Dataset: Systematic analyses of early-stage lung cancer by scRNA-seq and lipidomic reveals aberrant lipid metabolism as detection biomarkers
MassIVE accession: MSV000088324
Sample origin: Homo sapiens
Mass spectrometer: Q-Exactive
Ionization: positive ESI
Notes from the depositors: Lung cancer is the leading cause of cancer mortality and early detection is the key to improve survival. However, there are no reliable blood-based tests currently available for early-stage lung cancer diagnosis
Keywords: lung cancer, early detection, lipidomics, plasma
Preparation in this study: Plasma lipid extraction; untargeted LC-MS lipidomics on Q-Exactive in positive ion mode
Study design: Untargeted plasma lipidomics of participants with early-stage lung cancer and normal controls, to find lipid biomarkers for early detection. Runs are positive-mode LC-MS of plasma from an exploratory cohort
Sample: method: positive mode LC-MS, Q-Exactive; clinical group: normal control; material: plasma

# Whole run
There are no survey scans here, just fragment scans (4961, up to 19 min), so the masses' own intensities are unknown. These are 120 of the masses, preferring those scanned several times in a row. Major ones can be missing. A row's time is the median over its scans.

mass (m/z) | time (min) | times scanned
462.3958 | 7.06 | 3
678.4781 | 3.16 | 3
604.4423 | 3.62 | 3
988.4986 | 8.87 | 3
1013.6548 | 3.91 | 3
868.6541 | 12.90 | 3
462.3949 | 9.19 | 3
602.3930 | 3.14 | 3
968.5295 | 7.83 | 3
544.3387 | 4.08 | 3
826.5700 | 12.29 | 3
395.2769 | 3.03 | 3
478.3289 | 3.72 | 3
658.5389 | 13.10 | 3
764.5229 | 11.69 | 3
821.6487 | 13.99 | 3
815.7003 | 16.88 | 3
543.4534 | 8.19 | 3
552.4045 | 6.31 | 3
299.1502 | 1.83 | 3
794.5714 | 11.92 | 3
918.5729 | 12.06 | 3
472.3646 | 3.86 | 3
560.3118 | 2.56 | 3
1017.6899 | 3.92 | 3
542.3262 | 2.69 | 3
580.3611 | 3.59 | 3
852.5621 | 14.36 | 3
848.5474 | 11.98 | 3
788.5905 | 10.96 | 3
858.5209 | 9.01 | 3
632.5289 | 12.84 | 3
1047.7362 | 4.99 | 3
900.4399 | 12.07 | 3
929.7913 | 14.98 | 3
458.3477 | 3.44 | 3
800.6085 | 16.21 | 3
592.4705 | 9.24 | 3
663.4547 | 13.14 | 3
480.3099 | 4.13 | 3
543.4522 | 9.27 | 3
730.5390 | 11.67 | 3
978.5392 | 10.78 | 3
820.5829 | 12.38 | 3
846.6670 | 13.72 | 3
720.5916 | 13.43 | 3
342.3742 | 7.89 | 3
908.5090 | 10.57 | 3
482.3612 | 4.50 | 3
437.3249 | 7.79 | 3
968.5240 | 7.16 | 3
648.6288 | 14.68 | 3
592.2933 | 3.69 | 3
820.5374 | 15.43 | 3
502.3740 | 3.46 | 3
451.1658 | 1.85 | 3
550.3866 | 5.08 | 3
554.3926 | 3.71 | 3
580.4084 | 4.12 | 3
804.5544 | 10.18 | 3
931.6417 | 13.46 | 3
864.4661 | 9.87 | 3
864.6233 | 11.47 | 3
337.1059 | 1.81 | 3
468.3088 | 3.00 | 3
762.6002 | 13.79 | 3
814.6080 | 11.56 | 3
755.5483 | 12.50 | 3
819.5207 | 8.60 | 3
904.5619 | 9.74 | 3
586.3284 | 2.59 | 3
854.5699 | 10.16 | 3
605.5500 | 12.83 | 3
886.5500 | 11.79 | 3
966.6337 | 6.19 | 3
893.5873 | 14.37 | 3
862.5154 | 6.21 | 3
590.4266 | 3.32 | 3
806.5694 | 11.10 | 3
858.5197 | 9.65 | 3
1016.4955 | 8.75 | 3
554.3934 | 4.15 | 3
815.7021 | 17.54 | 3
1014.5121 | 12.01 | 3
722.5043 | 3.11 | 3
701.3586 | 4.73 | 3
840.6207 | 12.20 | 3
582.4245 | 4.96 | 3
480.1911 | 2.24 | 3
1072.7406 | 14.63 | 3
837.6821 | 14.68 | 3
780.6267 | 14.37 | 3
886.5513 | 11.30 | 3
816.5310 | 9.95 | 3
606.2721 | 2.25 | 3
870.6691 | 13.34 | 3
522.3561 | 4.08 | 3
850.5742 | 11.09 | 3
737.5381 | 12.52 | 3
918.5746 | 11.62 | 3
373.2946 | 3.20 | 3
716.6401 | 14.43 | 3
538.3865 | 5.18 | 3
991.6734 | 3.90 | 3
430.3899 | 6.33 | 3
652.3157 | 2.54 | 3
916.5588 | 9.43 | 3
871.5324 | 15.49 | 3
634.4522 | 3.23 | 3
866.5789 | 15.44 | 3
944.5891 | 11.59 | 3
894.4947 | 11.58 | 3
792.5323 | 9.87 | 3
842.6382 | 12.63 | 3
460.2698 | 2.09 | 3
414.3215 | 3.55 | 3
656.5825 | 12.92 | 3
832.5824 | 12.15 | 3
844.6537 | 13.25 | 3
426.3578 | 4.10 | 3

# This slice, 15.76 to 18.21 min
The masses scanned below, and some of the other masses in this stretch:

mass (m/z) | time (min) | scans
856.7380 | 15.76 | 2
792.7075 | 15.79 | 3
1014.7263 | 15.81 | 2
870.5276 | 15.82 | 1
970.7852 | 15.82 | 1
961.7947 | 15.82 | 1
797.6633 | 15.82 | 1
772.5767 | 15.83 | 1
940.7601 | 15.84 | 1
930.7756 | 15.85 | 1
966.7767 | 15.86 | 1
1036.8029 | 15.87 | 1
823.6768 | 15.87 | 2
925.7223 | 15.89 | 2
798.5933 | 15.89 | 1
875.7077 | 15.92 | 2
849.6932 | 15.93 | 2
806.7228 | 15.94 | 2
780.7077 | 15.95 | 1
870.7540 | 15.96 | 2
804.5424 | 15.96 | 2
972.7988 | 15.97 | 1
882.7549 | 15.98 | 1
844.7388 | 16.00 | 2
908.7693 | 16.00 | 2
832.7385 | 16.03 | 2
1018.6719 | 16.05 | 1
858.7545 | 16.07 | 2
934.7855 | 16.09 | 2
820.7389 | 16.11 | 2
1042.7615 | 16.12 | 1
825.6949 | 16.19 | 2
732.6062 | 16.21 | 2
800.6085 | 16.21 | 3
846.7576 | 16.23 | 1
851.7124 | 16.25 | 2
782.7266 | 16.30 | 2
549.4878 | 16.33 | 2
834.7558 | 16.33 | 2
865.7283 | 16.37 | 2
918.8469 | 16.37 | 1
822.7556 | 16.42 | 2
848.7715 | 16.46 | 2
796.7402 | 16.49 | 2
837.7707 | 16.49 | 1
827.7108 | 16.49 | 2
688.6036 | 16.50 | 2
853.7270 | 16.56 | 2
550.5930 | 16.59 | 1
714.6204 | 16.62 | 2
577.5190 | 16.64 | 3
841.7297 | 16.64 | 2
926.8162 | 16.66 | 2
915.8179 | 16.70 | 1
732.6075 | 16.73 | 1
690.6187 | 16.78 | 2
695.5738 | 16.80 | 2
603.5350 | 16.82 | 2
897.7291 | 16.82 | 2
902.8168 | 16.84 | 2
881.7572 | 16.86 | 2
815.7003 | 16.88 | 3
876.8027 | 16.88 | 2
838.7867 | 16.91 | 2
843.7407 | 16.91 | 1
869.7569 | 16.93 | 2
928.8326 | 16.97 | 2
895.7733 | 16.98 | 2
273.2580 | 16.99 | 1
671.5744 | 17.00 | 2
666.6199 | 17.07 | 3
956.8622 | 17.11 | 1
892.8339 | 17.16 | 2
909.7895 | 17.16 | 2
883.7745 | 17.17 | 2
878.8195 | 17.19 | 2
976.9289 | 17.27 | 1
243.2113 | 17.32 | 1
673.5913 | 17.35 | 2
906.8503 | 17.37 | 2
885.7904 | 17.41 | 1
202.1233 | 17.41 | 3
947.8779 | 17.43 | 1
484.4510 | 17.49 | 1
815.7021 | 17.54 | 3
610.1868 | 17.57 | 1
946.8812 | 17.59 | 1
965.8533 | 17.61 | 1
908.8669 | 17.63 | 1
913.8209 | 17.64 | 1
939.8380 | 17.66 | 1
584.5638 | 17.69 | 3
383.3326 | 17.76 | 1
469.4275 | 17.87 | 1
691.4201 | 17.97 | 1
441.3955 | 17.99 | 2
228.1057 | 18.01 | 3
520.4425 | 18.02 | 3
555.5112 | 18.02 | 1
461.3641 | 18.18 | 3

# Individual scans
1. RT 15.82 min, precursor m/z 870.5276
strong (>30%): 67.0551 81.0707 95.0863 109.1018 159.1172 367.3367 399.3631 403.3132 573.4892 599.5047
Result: Small ions: 109.1018 C8H13+, 95.0863 C7H11+, 81.0707 C6H9+, 67.0551 C5H7+.

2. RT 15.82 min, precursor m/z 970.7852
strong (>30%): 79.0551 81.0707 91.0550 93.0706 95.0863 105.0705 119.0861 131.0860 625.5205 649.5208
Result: Fragment formulas: 625.5205 C41H69O4+, 91.0550 C7H7+, 81.0707 C6H9+. Level 3: TG 60:11 | C63H100O6 | [M+NH4]+.

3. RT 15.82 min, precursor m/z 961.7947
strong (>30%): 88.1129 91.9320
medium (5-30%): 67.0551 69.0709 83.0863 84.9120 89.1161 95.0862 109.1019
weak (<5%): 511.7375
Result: Composition C61H105N2O6+; not identified further. Another ion of the same compound would help confirm this. Estimated probability 0.95.

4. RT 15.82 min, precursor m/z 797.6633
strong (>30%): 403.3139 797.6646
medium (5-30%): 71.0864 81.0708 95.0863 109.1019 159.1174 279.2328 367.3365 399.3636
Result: Small ions: 159.1174 C12H15+, 109.1019 C8H13+, 95.0863 C7H11+, 81.0708 C6H9+, 71.0864 C5H11+.

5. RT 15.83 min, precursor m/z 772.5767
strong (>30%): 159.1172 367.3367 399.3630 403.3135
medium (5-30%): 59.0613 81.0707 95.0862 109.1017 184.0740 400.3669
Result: Small ions: 109.1017 C8H13+, 95.0862 C7H11+, 81.0707 C6H9+, 59.0613 C2H7N2+.

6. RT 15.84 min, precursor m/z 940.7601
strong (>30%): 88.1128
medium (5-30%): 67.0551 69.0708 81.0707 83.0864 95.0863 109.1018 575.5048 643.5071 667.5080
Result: Small ions: 109.1018 C8H13+, 95.0863 C7H11+, 88.1128 C5H14N+, 81.0707 C6H9+, 67.0551 C5H7+.

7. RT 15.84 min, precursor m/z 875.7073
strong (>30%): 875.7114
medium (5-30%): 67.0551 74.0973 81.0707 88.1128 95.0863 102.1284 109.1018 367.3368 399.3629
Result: Ion formula probably C55H96NaO6+.

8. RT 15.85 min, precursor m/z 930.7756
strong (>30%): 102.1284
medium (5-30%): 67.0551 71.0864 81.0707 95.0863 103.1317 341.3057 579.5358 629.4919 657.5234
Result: Small ions: 102.1284 C6H16N+, 95.0863 C7H11+, 81.0707 C6H9+, 71.0864 C5H11+, 67.0551 C5H7+.

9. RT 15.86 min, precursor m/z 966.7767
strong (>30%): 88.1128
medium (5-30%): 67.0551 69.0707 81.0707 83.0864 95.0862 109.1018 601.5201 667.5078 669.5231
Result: Small ions: 95.0862 C7H11+, 88.1128 C5H14N+, 81.0707 C6H9+, 69.0707 C5H9+, 67.0551 C5H7+.

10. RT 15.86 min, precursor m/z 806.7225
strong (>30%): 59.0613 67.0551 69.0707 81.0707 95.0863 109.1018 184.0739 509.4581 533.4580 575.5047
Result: Peaks explained: 109.1018 C8H13+, 95.0863 C7H11+, 81.0707 C6H9+. Lipid: TG 47:2 (C50H92O6, [M+NH4]+).

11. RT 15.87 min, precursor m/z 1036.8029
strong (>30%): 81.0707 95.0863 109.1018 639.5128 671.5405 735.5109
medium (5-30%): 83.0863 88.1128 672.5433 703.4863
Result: Small ions: 109.1018 C8H13+, 95.0863 C7H11+, 88.1128 C5H14N+, 83.0863 C6H11+, 81.0707 C6H9+.

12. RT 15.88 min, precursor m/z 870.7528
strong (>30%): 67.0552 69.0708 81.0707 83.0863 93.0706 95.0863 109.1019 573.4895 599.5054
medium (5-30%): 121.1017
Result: Peaks explained: 573.4895 C37H65O4+, 95.0863 C7H11+, 81.0707 C6H9+. Level 3: TG 52:5 | C55H96O6 | [M+NH4]+.

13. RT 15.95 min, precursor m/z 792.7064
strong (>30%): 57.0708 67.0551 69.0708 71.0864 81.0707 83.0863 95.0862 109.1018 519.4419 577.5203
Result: Assigned product ions: 577.5203 C37H69O4+, 519.4419 C33H59O4+, 95.0862 C7H11+, 81.0707 C6H9+. Level 3: TG 46:2 | C49H90O6 | [M+NH4]+.

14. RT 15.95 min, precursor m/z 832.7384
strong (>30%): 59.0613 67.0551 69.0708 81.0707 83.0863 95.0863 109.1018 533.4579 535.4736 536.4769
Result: Assigned ions: 95.0863 C7H11+, 81.0707 C6H9+. [M+NH4]+ of TG 49:3, C52H94O6 (rule-based lipid annotation). Only the total of carbons and double bonds is known.

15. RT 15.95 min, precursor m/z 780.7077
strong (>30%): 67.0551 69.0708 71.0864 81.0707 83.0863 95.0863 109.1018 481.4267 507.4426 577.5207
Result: Assigned product ions: 507.4426 C32H59O4+, 95.0863 C7H11+. triacylglycerol; TG 45:1; C48H90O6; [M+NH4]+.

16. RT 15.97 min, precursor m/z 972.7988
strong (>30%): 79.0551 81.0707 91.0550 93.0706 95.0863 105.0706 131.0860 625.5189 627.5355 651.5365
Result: Assigned product ions: 95.0863 C7H11+, 91.0550 C7H7+, 81.0707 C6H9+. Composition C63H106NO6+; not identified further. Estimated probability 1.00.

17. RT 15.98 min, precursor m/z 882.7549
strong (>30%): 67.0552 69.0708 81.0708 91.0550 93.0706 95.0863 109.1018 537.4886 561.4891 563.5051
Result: Assigned product ions: 95.0863 C7H11+, 81.0708 C6H9+. The ion is best explained as C56H100NO6+.

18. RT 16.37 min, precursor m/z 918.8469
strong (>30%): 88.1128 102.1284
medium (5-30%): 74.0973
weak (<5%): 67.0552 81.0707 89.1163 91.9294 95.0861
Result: Ion formula probably C58H112NO6+. Estimated probability 0.83.

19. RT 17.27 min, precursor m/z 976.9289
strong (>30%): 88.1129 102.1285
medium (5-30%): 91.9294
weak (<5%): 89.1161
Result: Ion formula probably C62H122NO6+. Estimated probability 0.73.

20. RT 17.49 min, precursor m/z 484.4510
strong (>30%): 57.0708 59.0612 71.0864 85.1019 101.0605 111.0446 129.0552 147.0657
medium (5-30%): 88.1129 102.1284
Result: Small ions: 88.1129 C5H14N+, 85.1019 C6H13+, 71.0864 C5H11+, 59.0612 C2H7N2+, 57.0708 C4H9+.

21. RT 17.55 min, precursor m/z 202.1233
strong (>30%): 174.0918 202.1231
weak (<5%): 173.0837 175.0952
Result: Losses from the precursor: C2H4 to 174.0918. [M+H]+ of C13H15NO; best candidate, uncertain: 6-ethoxy-2,4-dimethylquinoline, CCOc1ccc2nc(C)cc(C)c2c1. Estimated probability 0.67.
Chance of each structure for C13H15NO [M+H]+: 6-ethoxy-2,4-dimethylquinoline, CCOc1ccc2nc(C)cc(C)c2c1 67%; not listed 33%

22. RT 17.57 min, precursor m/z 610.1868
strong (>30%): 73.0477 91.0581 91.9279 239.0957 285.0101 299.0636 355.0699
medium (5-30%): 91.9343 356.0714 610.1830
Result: Likely siloxane background ion. Estimated probability 0.95.

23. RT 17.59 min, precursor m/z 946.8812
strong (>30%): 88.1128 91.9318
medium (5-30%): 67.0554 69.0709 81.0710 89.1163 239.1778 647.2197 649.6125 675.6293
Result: Composition C60H116NO6+; not identified further. This scan alone may not settle the call. Estimated probability 0.97.

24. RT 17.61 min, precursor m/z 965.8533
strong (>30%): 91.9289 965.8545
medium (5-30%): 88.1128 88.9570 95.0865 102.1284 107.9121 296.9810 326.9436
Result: Composition C61H114NaO6+; not identified further. Another ion of the same compound would help confirm this.

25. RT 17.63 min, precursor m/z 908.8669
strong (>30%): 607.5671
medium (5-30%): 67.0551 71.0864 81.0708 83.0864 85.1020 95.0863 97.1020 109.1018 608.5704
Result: Fragments: 607.5671 C39H75O4+, 71.0864 C5H11+. triacylglycerol; TG 54:0; C57H110O6; [M+NH4]+.

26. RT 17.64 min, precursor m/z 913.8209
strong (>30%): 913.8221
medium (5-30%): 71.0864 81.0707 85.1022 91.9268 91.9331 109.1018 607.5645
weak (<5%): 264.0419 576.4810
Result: Appears at about the same time as scan 25, and together they fit one molecule, C57H110O6, as [M+NH4]+ there and [M+Na]+ here. The ion is then C57H110NaO6+.

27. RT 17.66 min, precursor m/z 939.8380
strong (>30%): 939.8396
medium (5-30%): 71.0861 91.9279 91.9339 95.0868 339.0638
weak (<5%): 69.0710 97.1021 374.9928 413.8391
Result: Ion formula probably C56H111N2O8+. This scan alone may not settle the call.

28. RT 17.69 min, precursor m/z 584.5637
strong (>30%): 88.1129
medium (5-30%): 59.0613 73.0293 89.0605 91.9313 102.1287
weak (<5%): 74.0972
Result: Small ions: 102.1287 C6H16N+, 89.0605 C4H9O2+, 88.1129 C5H14N+, 73.0293 C3H5O2+. Formula candidates: C36H74NO4+ 0.76.

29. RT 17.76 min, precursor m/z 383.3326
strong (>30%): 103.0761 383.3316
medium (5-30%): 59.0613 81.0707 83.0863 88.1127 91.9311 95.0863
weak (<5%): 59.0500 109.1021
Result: Small ions: 95.0863 C7H11+, 88.1127 C5H14N+, 83.0863 C6H11+, 81.0707 C6H9+, 59.0613 C2H7N2+.

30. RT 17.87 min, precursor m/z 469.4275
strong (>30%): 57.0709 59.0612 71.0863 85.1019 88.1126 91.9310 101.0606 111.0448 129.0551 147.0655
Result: Small ions: 88.1126 C5H14N+, 85.1019 C6H13+, 71.0863 C5H11+, 59.0612 C2H7N2+, 57.0709 C4H9+.

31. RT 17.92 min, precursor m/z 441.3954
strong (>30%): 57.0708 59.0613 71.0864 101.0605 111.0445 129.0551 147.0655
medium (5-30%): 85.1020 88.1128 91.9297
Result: Assigned product ions: 129.0551 C6H9O3+, 71.0864 C5H11+, 57.0708 C4H9+. Likely formula C27H52O4 ([M+H]+, ion C27H53O4+). Estimated probability 0.90.
Chance of each structure for C27H52O4 [M+H]+: CCCCCCCCCCCCCOC(=O)CCCCC(=O)OCCCCCCCC (in silico) 14%; not listed 86%

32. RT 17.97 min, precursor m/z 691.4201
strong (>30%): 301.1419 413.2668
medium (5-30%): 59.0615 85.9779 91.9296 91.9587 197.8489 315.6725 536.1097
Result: Peaks explained: 413.2668 C24H38NaO4+, 301.1419 C16H22NaO4+. Likely formula C40H60O8 ([M+Na]+, ion C40H60NaO8+). Estimated probability 0.79.
Chance of each structure for C40H60O8 [M+Na]+: CCC(C)C(=O)c1c(O)c(CC=C(C)C)c(O)c(C(CCCCC(C)C)c2c(O)c(CC=C(C)C)c(O)c(C(O)C(C)CC)c2O)c1O (in silico) 18%; not listed 82%

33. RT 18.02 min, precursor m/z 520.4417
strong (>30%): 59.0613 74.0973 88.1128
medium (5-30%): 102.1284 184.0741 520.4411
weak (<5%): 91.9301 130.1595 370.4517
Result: Small ions: 102.1284 C6H16N+, 88.1128 C5H14N+, 74.0973 C4H12N+, 59.0613 C2H7N2+.

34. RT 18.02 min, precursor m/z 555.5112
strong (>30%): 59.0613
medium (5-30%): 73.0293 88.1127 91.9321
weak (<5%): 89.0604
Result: Small ions: 88.1127 C5H14N+, 73.0293 C3H5O2+, 59.0613 C2H7N2+. Formula candidates: C33H67N2O4+ 0.83. If right, neutral C33H66N2O4, [M+H]+.

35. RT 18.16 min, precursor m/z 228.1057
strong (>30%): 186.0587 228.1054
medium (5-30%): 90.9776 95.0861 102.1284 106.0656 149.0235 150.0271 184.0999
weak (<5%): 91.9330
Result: Losses from the precursor: C3H6 to 186.0587. Ion formula probably C11H18NO2S+. This spectrum alone may not be enough to confirm it.

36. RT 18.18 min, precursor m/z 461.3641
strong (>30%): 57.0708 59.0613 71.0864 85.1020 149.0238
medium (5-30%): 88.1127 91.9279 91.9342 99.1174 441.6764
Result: Tentatively 2-O-(8-methylnonyl) 1-O-undecyl benzene-1,2-dicarboxylate, CCCCCCCCCCCOC(=O)c1ccccc1C(=O)OCCCCCCCC(C)C or a related isomer (C29H48O4, [M+H]+). This scan alone may not settle the call. Estimated probability 0.51.

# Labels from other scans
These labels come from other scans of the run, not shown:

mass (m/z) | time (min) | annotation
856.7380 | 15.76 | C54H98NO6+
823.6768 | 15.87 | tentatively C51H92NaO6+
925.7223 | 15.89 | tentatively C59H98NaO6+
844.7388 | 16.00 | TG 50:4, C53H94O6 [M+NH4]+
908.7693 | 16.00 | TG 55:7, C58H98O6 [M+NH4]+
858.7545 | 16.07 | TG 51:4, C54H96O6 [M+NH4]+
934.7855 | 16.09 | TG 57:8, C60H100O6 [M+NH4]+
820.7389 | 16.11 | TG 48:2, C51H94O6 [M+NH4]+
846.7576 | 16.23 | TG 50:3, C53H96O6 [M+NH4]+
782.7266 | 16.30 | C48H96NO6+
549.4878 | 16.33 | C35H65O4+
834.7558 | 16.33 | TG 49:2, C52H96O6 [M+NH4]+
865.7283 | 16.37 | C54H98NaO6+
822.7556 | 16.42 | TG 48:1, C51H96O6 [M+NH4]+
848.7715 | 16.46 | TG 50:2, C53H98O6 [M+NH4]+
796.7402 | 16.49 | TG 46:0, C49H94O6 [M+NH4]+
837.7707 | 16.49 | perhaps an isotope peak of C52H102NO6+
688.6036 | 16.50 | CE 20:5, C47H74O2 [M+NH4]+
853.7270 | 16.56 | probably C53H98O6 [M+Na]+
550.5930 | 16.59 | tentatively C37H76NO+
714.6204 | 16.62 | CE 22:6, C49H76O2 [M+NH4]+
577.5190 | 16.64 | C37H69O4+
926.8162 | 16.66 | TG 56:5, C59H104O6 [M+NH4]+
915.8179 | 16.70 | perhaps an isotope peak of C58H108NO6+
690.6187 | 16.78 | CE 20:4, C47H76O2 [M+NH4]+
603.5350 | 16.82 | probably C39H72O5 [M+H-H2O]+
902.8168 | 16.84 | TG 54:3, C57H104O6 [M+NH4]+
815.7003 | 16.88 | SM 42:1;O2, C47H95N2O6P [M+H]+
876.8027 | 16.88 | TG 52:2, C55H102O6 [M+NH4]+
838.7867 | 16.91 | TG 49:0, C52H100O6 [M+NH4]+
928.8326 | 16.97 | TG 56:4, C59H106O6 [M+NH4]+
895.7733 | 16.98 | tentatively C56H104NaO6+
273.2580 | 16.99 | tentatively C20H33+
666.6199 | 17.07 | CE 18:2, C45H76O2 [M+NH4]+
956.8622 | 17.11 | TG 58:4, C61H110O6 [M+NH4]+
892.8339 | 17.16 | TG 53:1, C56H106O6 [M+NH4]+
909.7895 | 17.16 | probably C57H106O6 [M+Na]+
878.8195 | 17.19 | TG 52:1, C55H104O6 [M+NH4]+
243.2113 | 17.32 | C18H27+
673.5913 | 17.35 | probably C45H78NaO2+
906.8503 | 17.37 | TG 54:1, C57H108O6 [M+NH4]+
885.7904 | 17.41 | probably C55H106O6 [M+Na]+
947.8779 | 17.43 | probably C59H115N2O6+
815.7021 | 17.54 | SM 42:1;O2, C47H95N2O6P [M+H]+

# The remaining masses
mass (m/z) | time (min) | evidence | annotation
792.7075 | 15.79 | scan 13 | TG 46:2, C49H90O6 [M+NH4]+
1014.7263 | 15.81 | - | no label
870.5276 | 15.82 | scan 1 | no label
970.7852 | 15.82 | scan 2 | TG 60:11, C63H100O6 [M+NH4]+
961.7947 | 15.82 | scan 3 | probably C61H105N2O6+
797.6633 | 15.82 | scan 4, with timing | probably [M+Na]+ of the molecule that gives 792.7075 (TG 46:2)
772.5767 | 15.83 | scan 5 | no label
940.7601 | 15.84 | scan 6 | no label
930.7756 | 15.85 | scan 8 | no label
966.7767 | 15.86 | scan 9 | no label
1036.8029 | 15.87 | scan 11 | no label
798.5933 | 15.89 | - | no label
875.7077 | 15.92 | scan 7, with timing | probably [M+Na]+ of the molecule that gives 870.7540 (TG 52:5)
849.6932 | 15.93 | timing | probably [M+Na]+ of the molecule that gives 844.7388 (TG 50:4)
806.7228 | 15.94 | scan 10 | TG 47:2, C50H92O6 [M+NH4]+
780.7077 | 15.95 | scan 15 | TG 45:1, C48H90O6 [M+NH4]+
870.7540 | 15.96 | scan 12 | TG 52:5, C55H96O6 [M+NH4]+
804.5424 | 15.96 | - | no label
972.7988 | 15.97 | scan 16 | C63H106NO6+
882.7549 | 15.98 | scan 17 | C56H100NO6+
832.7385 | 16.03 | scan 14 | TG 49:3, C52H94O6 [M+NH4]+
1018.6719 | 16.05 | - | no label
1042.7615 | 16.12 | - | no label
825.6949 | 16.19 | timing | probably [M+Na]+ of the molecule that gives 820.7389 (TG 48:2)
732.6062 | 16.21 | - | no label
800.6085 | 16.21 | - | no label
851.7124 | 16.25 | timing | probably [M+Na]+ of the molecule that gives 846.7576 (TG 50:3)
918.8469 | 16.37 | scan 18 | tentatively C58H112NO6+
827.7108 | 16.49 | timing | probably [M+Na]+ of the molecule that gives 822.7556 (TG 48:1)
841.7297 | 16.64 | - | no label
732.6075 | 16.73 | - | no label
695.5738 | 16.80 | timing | probably [M+Na]+ of the molecule that gives 690.6187 (CE 20:4)
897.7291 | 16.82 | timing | probably [M+K]+ of the molecule that gives 876.8027 (TG 52:2)
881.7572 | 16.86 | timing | probably [M+Na]+ of the molecule that gives 876.8027 (TG 52:2)
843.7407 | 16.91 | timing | probably [M+Na]+ of the molecule that gives 838.7867 (TG 49:0)
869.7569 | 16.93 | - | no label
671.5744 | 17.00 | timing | probably [M+Na]+ of the molecule that gives 666.6199 (CE 18:2)
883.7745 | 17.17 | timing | probably [M+Na]+ of the molecule that gives 878.8195 (TG 52:1)
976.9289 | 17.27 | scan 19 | tentatively C62H122NO6+
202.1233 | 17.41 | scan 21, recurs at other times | tentatively 6-ethoxy-2,4-dimethylquinoline, C13H15NO [M+H]+ (perhaps background, or a peak's tail)
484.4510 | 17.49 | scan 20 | no label
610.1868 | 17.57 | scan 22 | probably a siloxane background ion
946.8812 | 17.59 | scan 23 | probably C60H116NO6+
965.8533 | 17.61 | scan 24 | probably C61H114NaO6+
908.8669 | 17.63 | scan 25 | TG 54:0, C57H110O6 [M+NH4]+
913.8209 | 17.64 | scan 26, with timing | probably [M+Na]+ of the molecule that gives 908.8669 (TG 54:0)
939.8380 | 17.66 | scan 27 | tentatively C56H111N2O8+
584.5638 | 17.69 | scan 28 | no label
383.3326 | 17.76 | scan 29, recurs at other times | no label (perhaps background, or a peak's tail)
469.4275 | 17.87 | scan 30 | no label
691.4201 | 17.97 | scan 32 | probably C40H60O8 [M+Na]+
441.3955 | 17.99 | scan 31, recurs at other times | probably C27H52O4 [M+H]+ (perhaps background, or a peak's tail)
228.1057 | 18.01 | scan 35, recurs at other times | tentatively C11H18NO2S+ (perhaps background, or a peak's tail)
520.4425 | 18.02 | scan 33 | no label
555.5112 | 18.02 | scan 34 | no label
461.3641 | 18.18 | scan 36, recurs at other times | tentatively 2-O-(8-methylnonyl) 1-O-undecyl benzene-1,2-dicarboxylate or an isomer, C29H48O4 [M+H]+, usually a lab contaminant (perhaps background, or a peak's tail)

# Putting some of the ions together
- At 15.79 min, 2 masses probably come from one molecule, TG 46:2 (C49H90O6): 792.7075 [M+NH4]+ and 797.6633 [M+Na]+.
- At 15.96 min, 2 masses probably come from one molecule, TG 52:5 (C55H96O6): 870.7540 [M+NH4]+ and 875.7077 [M+Na]+.
- At 16.00 min, 2 masses probably come from one molecule, TG 50:4 (C53H94O6): 844.7388 [M+NH4]+ and 849.6932 [M+Na]+.
- At 16.11 min, 2 masses probably come from one molecule, TG 48:2 (C51H94O6): 820.7389 [M+NH4]+ and 825.6949 [M+Na]+.
- At 16.23 min, 2 masses probably come from one molecule, TG 50:3 (C53H96O6): 846.7576 [M+NH4]+ and 851.7124 [M+Na]+.
- At 16.42 min, 2 masses probably come from one molecule, TG 48:1 (C51H96O6): 822.7556 [M+NH4]+ and 827.7108 [M+Na]+.
- At 16.78 min, 2 masses probably come from one molecule, CE 20:4 (C47H76O2): 690.6187 [M+NH4]+ and 695.5738 [M+Na]+.
- At 16.88 min, 3 masses probably come from one molecule, TG 52:2 (C55H102O6): 876.8027 [M+NH4]+, 881.7572 [M+Na]+ and 897.7291 [M+K]+.
- At 16.91 min, 2 masses probably come from one molecule, TG 49:0 (C52H100O6): 838.7867 [M+NH4]+ and 843.7407 [M+Na]+.
- At 17.07 min, 2 masses probably come from one molecule, CE 18:2 (C45H76O2): 666.6199 [M+NH4]+ and 671.5744 [M+Na]+.
- At 17.19 min, 2 masses probably come from one molecule, TG 52:1 (C55H104O6): 878.8195 [M+NH4]+ and 883.7745 [M+Na]+.
- At 17.63 min, 2 masses probably come from one molecule, TG 54:0 (C57H110O6): 908.8669 [M+NH4]+ and 913.8209 [M+Na]+.